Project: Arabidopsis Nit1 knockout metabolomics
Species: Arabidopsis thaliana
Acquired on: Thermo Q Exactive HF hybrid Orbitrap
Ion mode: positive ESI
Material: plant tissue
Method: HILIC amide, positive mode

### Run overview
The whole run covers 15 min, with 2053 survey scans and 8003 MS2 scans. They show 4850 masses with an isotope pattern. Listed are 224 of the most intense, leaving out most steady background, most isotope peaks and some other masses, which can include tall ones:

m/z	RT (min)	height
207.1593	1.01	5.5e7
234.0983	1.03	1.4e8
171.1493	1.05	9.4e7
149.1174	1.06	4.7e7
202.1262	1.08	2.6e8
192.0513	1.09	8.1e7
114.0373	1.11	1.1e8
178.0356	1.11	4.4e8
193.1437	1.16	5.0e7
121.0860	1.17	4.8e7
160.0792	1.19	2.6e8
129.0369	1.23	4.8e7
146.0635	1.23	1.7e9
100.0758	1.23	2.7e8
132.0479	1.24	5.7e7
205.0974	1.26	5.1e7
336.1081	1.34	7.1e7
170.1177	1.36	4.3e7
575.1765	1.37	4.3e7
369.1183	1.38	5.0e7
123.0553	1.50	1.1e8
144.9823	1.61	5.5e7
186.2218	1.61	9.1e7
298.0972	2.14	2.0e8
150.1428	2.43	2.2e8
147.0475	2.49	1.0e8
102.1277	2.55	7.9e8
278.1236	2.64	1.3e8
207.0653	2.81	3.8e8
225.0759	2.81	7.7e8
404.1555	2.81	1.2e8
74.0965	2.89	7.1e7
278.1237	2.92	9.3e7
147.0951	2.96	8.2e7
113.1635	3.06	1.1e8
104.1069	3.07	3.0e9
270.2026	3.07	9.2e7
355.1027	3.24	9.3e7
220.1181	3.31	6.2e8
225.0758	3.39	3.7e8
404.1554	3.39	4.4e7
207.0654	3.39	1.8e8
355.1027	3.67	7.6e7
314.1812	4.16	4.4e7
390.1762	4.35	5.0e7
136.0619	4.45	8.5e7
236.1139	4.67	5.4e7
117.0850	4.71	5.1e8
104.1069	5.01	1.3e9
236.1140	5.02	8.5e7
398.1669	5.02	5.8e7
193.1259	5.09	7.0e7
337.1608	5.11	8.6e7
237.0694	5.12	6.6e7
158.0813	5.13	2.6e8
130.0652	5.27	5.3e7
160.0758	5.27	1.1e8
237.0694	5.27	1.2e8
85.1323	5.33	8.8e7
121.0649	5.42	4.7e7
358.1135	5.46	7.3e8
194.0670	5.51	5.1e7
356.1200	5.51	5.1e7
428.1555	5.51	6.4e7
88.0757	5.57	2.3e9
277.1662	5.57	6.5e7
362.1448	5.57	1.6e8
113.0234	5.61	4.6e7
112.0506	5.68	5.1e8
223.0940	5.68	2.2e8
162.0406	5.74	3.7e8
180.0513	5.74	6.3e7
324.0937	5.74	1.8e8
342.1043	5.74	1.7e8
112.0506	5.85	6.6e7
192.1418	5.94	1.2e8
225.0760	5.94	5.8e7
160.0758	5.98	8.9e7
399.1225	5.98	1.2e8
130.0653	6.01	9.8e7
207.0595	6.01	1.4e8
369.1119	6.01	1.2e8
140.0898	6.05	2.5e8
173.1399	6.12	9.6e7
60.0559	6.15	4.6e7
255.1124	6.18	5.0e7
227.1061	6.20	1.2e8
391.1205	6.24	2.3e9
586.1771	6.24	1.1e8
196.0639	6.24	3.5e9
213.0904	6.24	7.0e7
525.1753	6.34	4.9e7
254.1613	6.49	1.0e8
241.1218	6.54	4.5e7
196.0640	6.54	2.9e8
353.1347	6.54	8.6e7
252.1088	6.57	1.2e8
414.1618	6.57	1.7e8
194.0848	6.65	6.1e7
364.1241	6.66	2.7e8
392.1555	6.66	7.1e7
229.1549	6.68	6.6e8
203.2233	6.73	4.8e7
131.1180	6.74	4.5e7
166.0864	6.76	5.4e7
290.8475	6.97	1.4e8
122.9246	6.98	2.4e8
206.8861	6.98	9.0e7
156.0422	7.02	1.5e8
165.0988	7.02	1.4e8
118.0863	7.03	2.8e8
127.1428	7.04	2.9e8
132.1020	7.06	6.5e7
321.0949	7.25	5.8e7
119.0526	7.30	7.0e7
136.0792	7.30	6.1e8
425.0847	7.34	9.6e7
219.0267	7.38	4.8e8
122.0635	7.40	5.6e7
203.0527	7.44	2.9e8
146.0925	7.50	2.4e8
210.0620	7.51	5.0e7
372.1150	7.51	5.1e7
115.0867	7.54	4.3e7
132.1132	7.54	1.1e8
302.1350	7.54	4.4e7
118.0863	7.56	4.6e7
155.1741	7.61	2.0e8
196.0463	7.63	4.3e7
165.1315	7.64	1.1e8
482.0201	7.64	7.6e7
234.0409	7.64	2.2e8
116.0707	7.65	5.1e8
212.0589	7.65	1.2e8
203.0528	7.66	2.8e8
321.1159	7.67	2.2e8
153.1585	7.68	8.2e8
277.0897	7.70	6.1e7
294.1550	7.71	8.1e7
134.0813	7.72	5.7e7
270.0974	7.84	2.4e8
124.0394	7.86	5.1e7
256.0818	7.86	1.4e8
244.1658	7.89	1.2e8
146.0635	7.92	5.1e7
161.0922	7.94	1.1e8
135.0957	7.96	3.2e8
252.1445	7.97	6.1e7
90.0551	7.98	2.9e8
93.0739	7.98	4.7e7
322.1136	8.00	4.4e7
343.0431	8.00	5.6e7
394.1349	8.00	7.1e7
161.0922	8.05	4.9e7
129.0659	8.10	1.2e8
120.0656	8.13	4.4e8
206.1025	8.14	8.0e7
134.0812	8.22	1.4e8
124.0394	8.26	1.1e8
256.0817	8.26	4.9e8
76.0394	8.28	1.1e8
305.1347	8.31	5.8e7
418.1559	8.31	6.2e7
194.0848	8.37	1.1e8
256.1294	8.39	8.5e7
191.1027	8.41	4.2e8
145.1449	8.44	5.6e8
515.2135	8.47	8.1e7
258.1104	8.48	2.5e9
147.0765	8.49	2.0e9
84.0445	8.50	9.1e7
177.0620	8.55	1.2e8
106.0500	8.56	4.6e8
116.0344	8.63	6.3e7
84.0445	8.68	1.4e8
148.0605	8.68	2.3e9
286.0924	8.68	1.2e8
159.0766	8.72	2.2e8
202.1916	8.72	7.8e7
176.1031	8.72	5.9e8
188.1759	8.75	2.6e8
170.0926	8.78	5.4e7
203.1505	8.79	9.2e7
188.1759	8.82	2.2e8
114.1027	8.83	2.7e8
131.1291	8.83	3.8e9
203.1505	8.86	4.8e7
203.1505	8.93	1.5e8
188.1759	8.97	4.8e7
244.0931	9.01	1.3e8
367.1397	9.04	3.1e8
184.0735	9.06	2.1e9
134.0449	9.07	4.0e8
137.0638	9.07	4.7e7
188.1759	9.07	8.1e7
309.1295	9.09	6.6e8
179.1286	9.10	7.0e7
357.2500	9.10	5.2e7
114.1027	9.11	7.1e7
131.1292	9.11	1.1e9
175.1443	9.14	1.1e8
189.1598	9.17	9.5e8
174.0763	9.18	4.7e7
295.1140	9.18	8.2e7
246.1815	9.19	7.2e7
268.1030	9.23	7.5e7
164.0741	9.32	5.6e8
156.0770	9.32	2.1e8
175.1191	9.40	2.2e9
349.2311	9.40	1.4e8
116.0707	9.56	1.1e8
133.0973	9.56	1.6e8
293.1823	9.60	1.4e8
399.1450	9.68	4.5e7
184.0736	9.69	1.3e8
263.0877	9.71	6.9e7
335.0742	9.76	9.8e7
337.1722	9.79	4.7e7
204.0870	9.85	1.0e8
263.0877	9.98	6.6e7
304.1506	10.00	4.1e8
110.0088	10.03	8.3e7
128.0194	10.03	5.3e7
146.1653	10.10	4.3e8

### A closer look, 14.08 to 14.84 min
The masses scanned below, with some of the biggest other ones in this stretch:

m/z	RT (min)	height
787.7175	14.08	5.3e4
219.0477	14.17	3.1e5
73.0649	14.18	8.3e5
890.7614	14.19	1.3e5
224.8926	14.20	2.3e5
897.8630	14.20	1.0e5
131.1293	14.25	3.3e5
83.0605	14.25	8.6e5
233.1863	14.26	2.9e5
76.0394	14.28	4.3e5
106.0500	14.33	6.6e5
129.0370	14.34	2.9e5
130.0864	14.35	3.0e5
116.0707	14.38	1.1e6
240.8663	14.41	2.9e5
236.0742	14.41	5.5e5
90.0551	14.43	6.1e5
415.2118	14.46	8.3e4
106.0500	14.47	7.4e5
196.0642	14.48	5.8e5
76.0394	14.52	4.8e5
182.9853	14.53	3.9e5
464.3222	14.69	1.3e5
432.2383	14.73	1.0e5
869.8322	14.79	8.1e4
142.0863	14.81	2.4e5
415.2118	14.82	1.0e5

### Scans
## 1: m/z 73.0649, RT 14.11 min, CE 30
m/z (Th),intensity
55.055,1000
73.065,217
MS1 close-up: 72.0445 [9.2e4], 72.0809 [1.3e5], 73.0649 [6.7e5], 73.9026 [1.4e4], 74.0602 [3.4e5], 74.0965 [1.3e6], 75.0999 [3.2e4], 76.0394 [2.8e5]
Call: The ion is C4H9O+. Estimated probability 1.00.
Ranked candidates for C4H8O [M+H]+:
2-methylpropanal, CC(C)C=O: 0.14
Butanone, CCC(C)=O: 0.08
Butanal, CCCC=O: 0.04
none of these: 0.74
Peak assignments:
55.055 C4H7+ (loss of H2O)
73.065 C4H9O+ (precursor)

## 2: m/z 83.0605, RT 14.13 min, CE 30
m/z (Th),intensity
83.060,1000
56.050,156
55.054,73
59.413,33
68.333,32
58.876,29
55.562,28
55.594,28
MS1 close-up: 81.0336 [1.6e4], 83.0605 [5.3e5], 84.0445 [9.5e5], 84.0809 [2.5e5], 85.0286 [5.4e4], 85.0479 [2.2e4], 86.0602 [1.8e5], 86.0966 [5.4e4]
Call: Ion C4H7N2+, likely [M+H]+ of C4H6N2; structure open.

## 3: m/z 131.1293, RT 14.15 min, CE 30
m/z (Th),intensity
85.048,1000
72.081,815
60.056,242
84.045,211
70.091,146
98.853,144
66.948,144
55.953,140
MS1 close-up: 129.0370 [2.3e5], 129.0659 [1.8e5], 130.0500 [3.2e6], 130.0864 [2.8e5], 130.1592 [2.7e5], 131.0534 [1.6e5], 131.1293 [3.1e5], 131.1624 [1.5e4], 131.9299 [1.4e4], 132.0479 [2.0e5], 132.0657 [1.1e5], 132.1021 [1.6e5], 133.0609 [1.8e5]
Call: The ion is C5H15N4+. A better scan would help confirm this. Much of the strong signal is not assigned to this ion.

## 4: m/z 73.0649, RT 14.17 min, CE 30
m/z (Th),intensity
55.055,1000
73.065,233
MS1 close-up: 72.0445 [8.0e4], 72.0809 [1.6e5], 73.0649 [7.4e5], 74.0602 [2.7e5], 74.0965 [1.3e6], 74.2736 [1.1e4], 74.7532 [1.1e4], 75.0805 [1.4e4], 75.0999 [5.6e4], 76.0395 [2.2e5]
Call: Ion C4H9O+, likely [M+H]+ of C4H8O; structure open. Estimated probability 0.95.
Ranked candidates for C4H8O [M+H]+:
Butanone, CCC(C)=O: 0.47
2-methylpropanal, CC(C)C=O: 0.11
none of these: 0.42
Peak assignments:
55.055 C4H7+ (loss of H2O)
73.065 C4H9O+ (precursor)

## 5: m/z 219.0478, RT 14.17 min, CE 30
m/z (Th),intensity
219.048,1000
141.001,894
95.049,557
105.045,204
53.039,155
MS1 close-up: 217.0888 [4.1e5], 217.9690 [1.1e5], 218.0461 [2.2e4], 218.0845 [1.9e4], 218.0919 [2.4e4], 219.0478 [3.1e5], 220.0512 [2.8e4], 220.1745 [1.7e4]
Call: Likely Diphenylsulfone, O=S(=O)(c1ccccc1)c1ccccc1 (C12H10O2S, [M+H]+). Estimated probability 0.90.
Ranked candidates for C12H10O2S [M+H]+:
Diphenylsulfone, O=S(=O)(c1ccccc1)c1ccccc1: 0.90
none of these: 0.10
Peak assignments:
53.039 C4H5+
95.049 C6H7O+
141.001 C6H5O2S+ (loss of C6H6)
219.048 C12H11O2S+ (precursor)

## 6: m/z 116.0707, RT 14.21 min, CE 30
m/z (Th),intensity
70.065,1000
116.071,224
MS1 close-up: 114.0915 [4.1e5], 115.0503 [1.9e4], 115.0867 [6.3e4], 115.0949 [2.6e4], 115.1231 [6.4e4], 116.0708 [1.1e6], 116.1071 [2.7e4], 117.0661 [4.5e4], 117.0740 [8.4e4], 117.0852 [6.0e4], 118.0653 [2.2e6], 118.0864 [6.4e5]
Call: Ion C5H10NO2+, likely [M+H]+ of C5H9NO2; structure open. A better scan would help confirm this. Estimated probability 0.73.
Ranked candidates for C5H9NO2 [M+H]+:
Proline, O=C(O)C1CCCN1: 0.32
none of these: 0.68
Peak assignments:
70.065 C4H8N+ (loss of CH2O2)
116.071 C5H10NO2+ (precursor)

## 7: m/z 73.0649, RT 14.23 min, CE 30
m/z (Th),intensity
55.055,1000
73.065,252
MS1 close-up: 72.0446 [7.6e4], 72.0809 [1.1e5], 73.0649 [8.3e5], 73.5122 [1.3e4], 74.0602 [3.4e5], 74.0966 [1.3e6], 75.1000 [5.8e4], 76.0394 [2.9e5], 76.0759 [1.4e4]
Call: Ion C4H9O+, likely [M+H]+ of C4H8O; structure open. Estimated probability 0.95.
Ranked candidates for C4H8O [M+H]+:
Butanone, CCC(C)=O: 0.47
2-methylpropanal, CC(C)C=O: 0.11
none of these: 0.42
Peak assignments:
55.055 C4H7+ (loss of H2O)
73.065 C4H9O+ (precursor)

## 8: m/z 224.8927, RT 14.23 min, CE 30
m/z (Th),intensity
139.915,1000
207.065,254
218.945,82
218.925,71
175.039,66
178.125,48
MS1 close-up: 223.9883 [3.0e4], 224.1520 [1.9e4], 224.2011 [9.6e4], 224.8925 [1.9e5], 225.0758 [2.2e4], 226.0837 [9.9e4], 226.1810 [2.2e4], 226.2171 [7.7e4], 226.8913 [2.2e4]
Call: Reads as salt cluster ion (N2O6NaK2+). A better scan would help confirm this. Estimated probability 0.95.

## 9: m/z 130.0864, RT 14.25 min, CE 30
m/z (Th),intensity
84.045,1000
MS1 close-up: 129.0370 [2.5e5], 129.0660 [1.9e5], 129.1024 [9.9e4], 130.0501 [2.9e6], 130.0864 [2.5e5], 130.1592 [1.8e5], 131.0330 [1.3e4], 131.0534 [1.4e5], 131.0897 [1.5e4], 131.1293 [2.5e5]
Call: Tentatively Pipecolic acid, O=C(O)C1CCCCN1 (C6H11NO2, [M+H]+). Estimated probability 0.65. The spectrum may be mixed.
Ranked candidates for C6H11NO2 [M+H]+:
Pipecolic acid, O=C(O)C1CCCCN1: 0.65
none of these: 0.35
Peak assignments:
84.045 C4H6NO+ (loss of C2H6O)

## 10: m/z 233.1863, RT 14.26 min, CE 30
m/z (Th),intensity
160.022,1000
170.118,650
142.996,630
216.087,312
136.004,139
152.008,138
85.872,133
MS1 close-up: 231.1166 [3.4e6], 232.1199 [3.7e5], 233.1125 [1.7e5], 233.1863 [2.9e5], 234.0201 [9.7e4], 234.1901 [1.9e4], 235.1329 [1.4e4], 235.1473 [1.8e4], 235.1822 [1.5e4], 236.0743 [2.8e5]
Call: Ion formula probably C11H25N2O3+. Much of the strong signal is not assigned to this ion.

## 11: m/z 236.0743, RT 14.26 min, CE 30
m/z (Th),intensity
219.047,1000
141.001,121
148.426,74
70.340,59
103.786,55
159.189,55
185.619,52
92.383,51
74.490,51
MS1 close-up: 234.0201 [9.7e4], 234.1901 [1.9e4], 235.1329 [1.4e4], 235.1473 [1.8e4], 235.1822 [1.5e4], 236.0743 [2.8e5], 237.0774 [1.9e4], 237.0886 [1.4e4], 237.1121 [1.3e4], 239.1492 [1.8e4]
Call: The ion is C12H14NO2S+. Estimated probability 0.92.
Peak assignments:
141.001 C6H5O2S+ (loss of C6H9N)
219.047 C12H11O2S+ (loss of NH3)

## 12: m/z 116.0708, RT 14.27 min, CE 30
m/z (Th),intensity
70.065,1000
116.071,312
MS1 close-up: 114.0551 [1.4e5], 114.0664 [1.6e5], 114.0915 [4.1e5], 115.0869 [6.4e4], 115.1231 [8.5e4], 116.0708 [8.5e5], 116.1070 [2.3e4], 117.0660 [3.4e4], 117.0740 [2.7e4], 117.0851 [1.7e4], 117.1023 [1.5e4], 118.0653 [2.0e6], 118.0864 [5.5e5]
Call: Ion C5H10NO2+, likely [M+H]+ of C5H9NO2; structure open. A better scan would help confirm this. Estimated probability 0.72.
Ranked candidates for C5H9NO2 [M+H]+:
Proline, O=C(O)C1CCCN1: 0.32
none of these: 0.68
Peak assignments:
70.065 C4H8N+ (loss of CH2O2)
116.071 C5H10NO2+ (precursor)

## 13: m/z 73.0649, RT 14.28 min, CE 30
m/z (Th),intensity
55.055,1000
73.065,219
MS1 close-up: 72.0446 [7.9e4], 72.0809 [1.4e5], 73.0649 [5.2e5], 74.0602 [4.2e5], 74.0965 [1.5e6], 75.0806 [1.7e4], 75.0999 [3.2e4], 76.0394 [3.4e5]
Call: The ion is C4H9O+. Estimated probability 1.00.
Ranked candidates for C4H8O [M+H]+:
2-methylpropanal, CC(C)C=O: 0.14
Butanone, CCC(C)=O: 0.08
Butanal, CCCC=O: 0.03
none of these: 0.75
Peak assignments:
55.055 C4H7+ (loss of H2O)
73.065 C4H9O+ (precursor)

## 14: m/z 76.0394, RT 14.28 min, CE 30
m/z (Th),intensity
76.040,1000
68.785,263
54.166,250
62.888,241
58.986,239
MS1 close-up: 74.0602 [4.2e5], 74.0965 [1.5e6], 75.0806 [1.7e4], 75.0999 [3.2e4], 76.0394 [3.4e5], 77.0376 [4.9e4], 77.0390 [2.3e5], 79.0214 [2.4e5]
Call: Ion formula probably C2H6NO2+. A better scan would help confirm this.

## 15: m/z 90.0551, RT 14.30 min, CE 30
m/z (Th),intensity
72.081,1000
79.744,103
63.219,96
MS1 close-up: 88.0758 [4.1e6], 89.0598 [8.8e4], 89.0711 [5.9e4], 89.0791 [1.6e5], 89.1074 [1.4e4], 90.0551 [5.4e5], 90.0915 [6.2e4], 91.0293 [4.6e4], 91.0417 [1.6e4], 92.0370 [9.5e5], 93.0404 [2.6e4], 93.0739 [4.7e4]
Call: The ion is C3H8NO2+. A better scan would help confirm this. Much of the strong signal is not assigned to this ion.

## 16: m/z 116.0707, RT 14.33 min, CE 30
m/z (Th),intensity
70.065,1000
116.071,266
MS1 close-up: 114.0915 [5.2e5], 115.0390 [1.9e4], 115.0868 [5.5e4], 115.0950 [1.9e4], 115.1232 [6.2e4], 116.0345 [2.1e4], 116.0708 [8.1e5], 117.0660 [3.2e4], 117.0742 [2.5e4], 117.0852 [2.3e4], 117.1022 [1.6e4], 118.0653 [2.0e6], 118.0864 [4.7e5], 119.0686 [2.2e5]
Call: Ion C5H10NO2+, likely [M+H]+ of C5H9NO2; structure open. Estimated probability 0.81.
Ranked candidates for C5H9NO2 [M+H]+:
Proline, O=C(O)C1CCCN1: 0.36
none of these: 0.64
Peak assignments:
70.065 C4H8N+ (loss of CH2O2)
116.071 C5H10NO2+ (precursor)

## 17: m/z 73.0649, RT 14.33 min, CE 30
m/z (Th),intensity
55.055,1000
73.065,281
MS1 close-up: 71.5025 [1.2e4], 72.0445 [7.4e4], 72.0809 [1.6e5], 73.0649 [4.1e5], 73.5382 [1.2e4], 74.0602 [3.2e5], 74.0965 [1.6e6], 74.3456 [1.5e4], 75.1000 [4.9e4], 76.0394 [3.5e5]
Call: Ion C4H9O+, likely [M+H]+ of C4H8O; structure open. Estimated probability 0.95.
Ranked candidates for C4H8O [M+H]+:
Butanone, CCC(C)=O: 0.47
2-methylpropanal, CC(C)C=O: 0.11
none of these: 0.42
Peak assignments:
55.055 C4H7+ (loss of H2O)
73.065 C4H9O+ (precursor)

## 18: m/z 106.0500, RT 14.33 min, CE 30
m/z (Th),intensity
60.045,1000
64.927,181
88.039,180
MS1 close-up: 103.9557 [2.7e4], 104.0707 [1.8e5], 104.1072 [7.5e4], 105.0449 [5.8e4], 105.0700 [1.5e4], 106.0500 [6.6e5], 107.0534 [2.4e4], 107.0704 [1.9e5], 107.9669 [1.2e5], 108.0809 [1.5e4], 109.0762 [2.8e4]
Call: Tentatively SERINE, NC(CO)C(=O)O (C3H7NO3, [M+H]+). Estimated probability 0.62.
Ranked candidates for C3H7NO3 [M+H]+:
SERINE, NC(CO)C(=O)O: 0.62
none of these: 0.38
Peak assignments:
60.045 C2H6NO+ (loss of CH2O2)
88.039 C3H6NO2+ (loss of H2O)

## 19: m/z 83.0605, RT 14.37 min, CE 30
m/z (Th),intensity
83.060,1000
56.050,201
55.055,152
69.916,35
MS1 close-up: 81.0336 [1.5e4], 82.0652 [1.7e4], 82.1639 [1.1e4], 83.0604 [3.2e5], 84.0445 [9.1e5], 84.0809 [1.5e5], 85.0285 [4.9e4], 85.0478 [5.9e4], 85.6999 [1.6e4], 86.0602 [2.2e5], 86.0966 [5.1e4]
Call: Ion C4H7N2+, likely [M+H]+ of C4H6N2; structure open. Estimated probability 0.88.
Ranked candidates for C4H6N2 [M+H]+:
Fomepizole, Cc1cn[nH]c1: 0.28
2-Methylimidazole, Cc1ncc[nH]1: 0.03
none of these: 0.69
Peak assignments:
56.050 C3H6N+ (loss of HCN)
83.060 C4H7N2+ (precursor)

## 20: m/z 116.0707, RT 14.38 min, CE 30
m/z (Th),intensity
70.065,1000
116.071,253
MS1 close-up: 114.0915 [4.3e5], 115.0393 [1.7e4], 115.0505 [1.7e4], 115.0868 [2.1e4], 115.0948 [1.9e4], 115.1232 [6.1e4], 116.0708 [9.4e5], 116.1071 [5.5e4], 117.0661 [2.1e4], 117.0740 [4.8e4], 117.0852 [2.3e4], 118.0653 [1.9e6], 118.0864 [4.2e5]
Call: Likely Proline, O=C(O)C1CCCN1 (C5H9NO2, [M+H]+). Estimated probability 0.85. Likely class: Carboxylic acids and derivatives. A better scan would help confirm this.
Ranked candidates for C5H9NO2 [M+H]+:
Proline, O=C(O)C1CCCN1: 0.85
none of these: 0.15
Peak assignments:
70.065 C4H8N+ pyrrolinium (proline/pyrrolidine immonium)
116.071 C5H10NO2+ (precursor)

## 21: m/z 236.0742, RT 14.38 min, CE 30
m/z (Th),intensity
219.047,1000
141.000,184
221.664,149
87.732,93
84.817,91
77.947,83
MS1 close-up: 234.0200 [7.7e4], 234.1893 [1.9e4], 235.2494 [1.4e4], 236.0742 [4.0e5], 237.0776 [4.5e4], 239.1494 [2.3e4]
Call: Ion formula probably C12H14NO2S+. Estimated probability 0.89.
Peak assignments:
141.000 C6H5O2S+ (loss of C6H9N)
219.047 C12H11O2S+ (loss of NH3)

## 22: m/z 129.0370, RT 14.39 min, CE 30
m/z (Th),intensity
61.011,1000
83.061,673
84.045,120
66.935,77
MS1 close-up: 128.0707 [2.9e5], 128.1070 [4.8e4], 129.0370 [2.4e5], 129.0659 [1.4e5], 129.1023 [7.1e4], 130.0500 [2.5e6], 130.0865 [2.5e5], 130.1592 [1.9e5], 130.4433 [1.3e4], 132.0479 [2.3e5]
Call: Tentatively Furfuryl methyl sulfide, CSCc1ccco1 (C6H8OS, [M+H]+). Estimated probability 0.64.
Ranked candidates for C6H8OS [M+H]+:
Furfuryl methyl sulfide, CSCc1ccco1: 0.64
none of these: 0.36
Peak assignments:
61.011 C2H5S+ (loss of C4H4O)

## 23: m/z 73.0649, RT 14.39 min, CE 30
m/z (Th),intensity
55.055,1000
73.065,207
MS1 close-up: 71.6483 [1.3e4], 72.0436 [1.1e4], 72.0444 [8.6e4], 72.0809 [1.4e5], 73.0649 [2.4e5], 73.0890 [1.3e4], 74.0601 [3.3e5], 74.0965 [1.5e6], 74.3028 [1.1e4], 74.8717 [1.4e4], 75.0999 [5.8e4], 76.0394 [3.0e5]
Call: The ion is C4H9O+. Estimated probability 0.99.
Ranked candidates for C4H8O [M+H]+:
2-methylpropanal, CC(C)C=O: 0.14
Butanone, CCC(C)=O: 0.07
none of these: 0.79
Peak assignments:
55.055 C4H7+ (loss of H2O)
73.065 C4H9O+ (precursor)

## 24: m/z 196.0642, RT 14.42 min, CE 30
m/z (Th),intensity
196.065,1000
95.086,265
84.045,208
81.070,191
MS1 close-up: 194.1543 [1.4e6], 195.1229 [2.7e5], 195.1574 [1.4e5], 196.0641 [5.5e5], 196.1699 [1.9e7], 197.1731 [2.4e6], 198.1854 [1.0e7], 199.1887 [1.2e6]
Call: Ion formula probably C6H14NO4S+. A better scan would help confirm this. Estimated probability 0.87. The spectrum may be mixed.
Peak assignments:
81.070 C6H9+
84.045 C4H6NO+
196.065 C6H14NO4S+ (precursor)

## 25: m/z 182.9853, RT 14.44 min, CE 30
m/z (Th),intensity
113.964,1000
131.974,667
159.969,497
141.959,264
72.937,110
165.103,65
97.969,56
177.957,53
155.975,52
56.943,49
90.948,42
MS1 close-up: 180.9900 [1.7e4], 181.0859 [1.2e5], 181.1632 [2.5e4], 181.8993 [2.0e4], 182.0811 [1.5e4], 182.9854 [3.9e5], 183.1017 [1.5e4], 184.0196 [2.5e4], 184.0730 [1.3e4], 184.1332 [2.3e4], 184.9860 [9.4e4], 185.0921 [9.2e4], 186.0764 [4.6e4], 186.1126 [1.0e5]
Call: Likely inorganic or metal-containing ion. Estimated probability 0.80.

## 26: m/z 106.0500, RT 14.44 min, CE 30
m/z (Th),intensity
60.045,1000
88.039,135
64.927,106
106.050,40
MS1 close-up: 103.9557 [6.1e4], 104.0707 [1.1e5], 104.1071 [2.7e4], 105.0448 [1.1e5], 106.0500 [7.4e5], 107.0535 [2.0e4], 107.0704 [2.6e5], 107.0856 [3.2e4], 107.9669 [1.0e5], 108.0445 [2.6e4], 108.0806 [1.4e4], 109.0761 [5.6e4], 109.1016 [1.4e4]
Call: Tentatively SERINE, NC(CO)C(=O)O (C3H7NO3, [M+H]+). Estimated probability 0.62.
Ranked candidates for C3H7NO3 [M+H]+:
SERINE, NC(CO)C(=O)O: 0.62
none of these: 0.38
Peak assignments:
60.045 C2H6NO+ (loss of CH2O2)
88.039 C3H6NO2+ (loss of H2O)
106.050 C3H8NO3+ (precursor)

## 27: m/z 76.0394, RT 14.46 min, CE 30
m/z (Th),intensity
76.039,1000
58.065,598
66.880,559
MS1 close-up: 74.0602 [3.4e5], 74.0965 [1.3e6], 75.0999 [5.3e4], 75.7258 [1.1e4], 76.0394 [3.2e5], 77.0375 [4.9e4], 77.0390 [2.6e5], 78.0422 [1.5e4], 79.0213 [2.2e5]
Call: Ion formula probably C2H6NO2+. A better scan would help confirm this. Much of the strong signal is not assigned to this ion.

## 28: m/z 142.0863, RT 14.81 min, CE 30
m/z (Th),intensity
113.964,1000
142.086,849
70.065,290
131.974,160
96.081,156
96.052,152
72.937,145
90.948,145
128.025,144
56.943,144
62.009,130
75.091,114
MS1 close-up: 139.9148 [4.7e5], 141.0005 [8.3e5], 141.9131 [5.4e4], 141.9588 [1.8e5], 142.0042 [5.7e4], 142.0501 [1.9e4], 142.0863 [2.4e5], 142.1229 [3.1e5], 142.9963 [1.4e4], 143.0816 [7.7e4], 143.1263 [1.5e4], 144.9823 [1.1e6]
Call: Ion formula probably C7H12NO2+. Much of the strong signal is not assigned to this ion. The spectrum may be mixed.

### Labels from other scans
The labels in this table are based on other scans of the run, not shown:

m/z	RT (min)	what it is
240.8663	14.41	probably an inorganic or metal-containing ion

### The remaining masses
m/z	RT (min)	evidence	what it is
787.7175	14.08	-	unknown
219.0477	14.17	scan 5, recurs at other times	likely Diphenylsulfone, C12H10O2S [M+H]+, usually a lab contaminant (perhaps background, or a peak's tail)
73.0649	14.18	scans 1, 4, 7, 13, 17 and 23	probably C4H8O [M+H]+
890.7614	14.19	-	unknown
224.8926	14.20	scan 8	probably a salt cluster ion
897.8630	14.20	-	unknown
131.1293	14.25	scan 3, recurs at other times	probably C5H15N4+ (the spectrum may be mixed) (perhaps background, or a peak's tail)
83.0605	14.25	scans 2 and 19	probably C4H6N2 [M+H]+
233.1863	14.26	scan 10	tentatively C11H25N2O3+ (the spectrum may be mixed)
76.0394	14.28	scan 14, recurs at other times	tentatively C2H6NO2+ (perhaps background, or a peak's tail)
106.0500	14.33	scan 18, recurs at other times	tentatively SERINE, C3H7NO3 [M+H]+ (perhaps background, or a peak's tail)
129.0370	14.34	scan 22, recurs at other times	tentatively Furfuryl methyl sulfide, C6H8OS [M+H]+ (perhaps background, or a peak's tail)
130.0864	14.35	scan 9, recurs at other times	tentatively Pipecolic acid, C6H11NO2 [M+H]+ (the spectrum may be mixed) (perhaps background, or a peak's tail)
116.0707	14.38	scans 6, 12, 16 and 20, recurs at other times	likely Proline, C5H9NO2 [M+H]+ (perhaps background, or a peak's tail)
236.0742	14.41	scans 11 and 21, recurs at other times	C12H14NO2S+ (perhaps background, or a peak's tail)
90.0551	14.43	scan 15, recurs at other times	probably C3H8NO2+ (the spectrum may be mixed) (perhaps background, or a peak's tail)
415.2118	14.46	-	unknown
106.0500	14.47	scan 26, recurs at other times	tentatively SERINE, C3H7NO3 [M+H]+ (perhaps background, or a peak's tail)
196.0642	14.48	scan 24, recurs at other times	tentatively C6H14NO4S+ (the spectrum may be mixed) (perhaps background, or a peak's tail)
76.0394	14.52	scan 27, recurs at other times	tentatively C2H6NO2+ (the spectrum may be mixed) (perhaps background, or a peak's tail)
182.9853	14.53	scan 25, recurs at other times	probably an inorganic or metal-containing ion (perhaps background, or a peak's tail)
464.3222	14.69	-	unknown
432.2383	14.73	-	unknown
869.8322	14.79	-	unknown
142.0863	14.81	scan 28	tentatively C7H12NO2+ (the spectrum may be mixed)
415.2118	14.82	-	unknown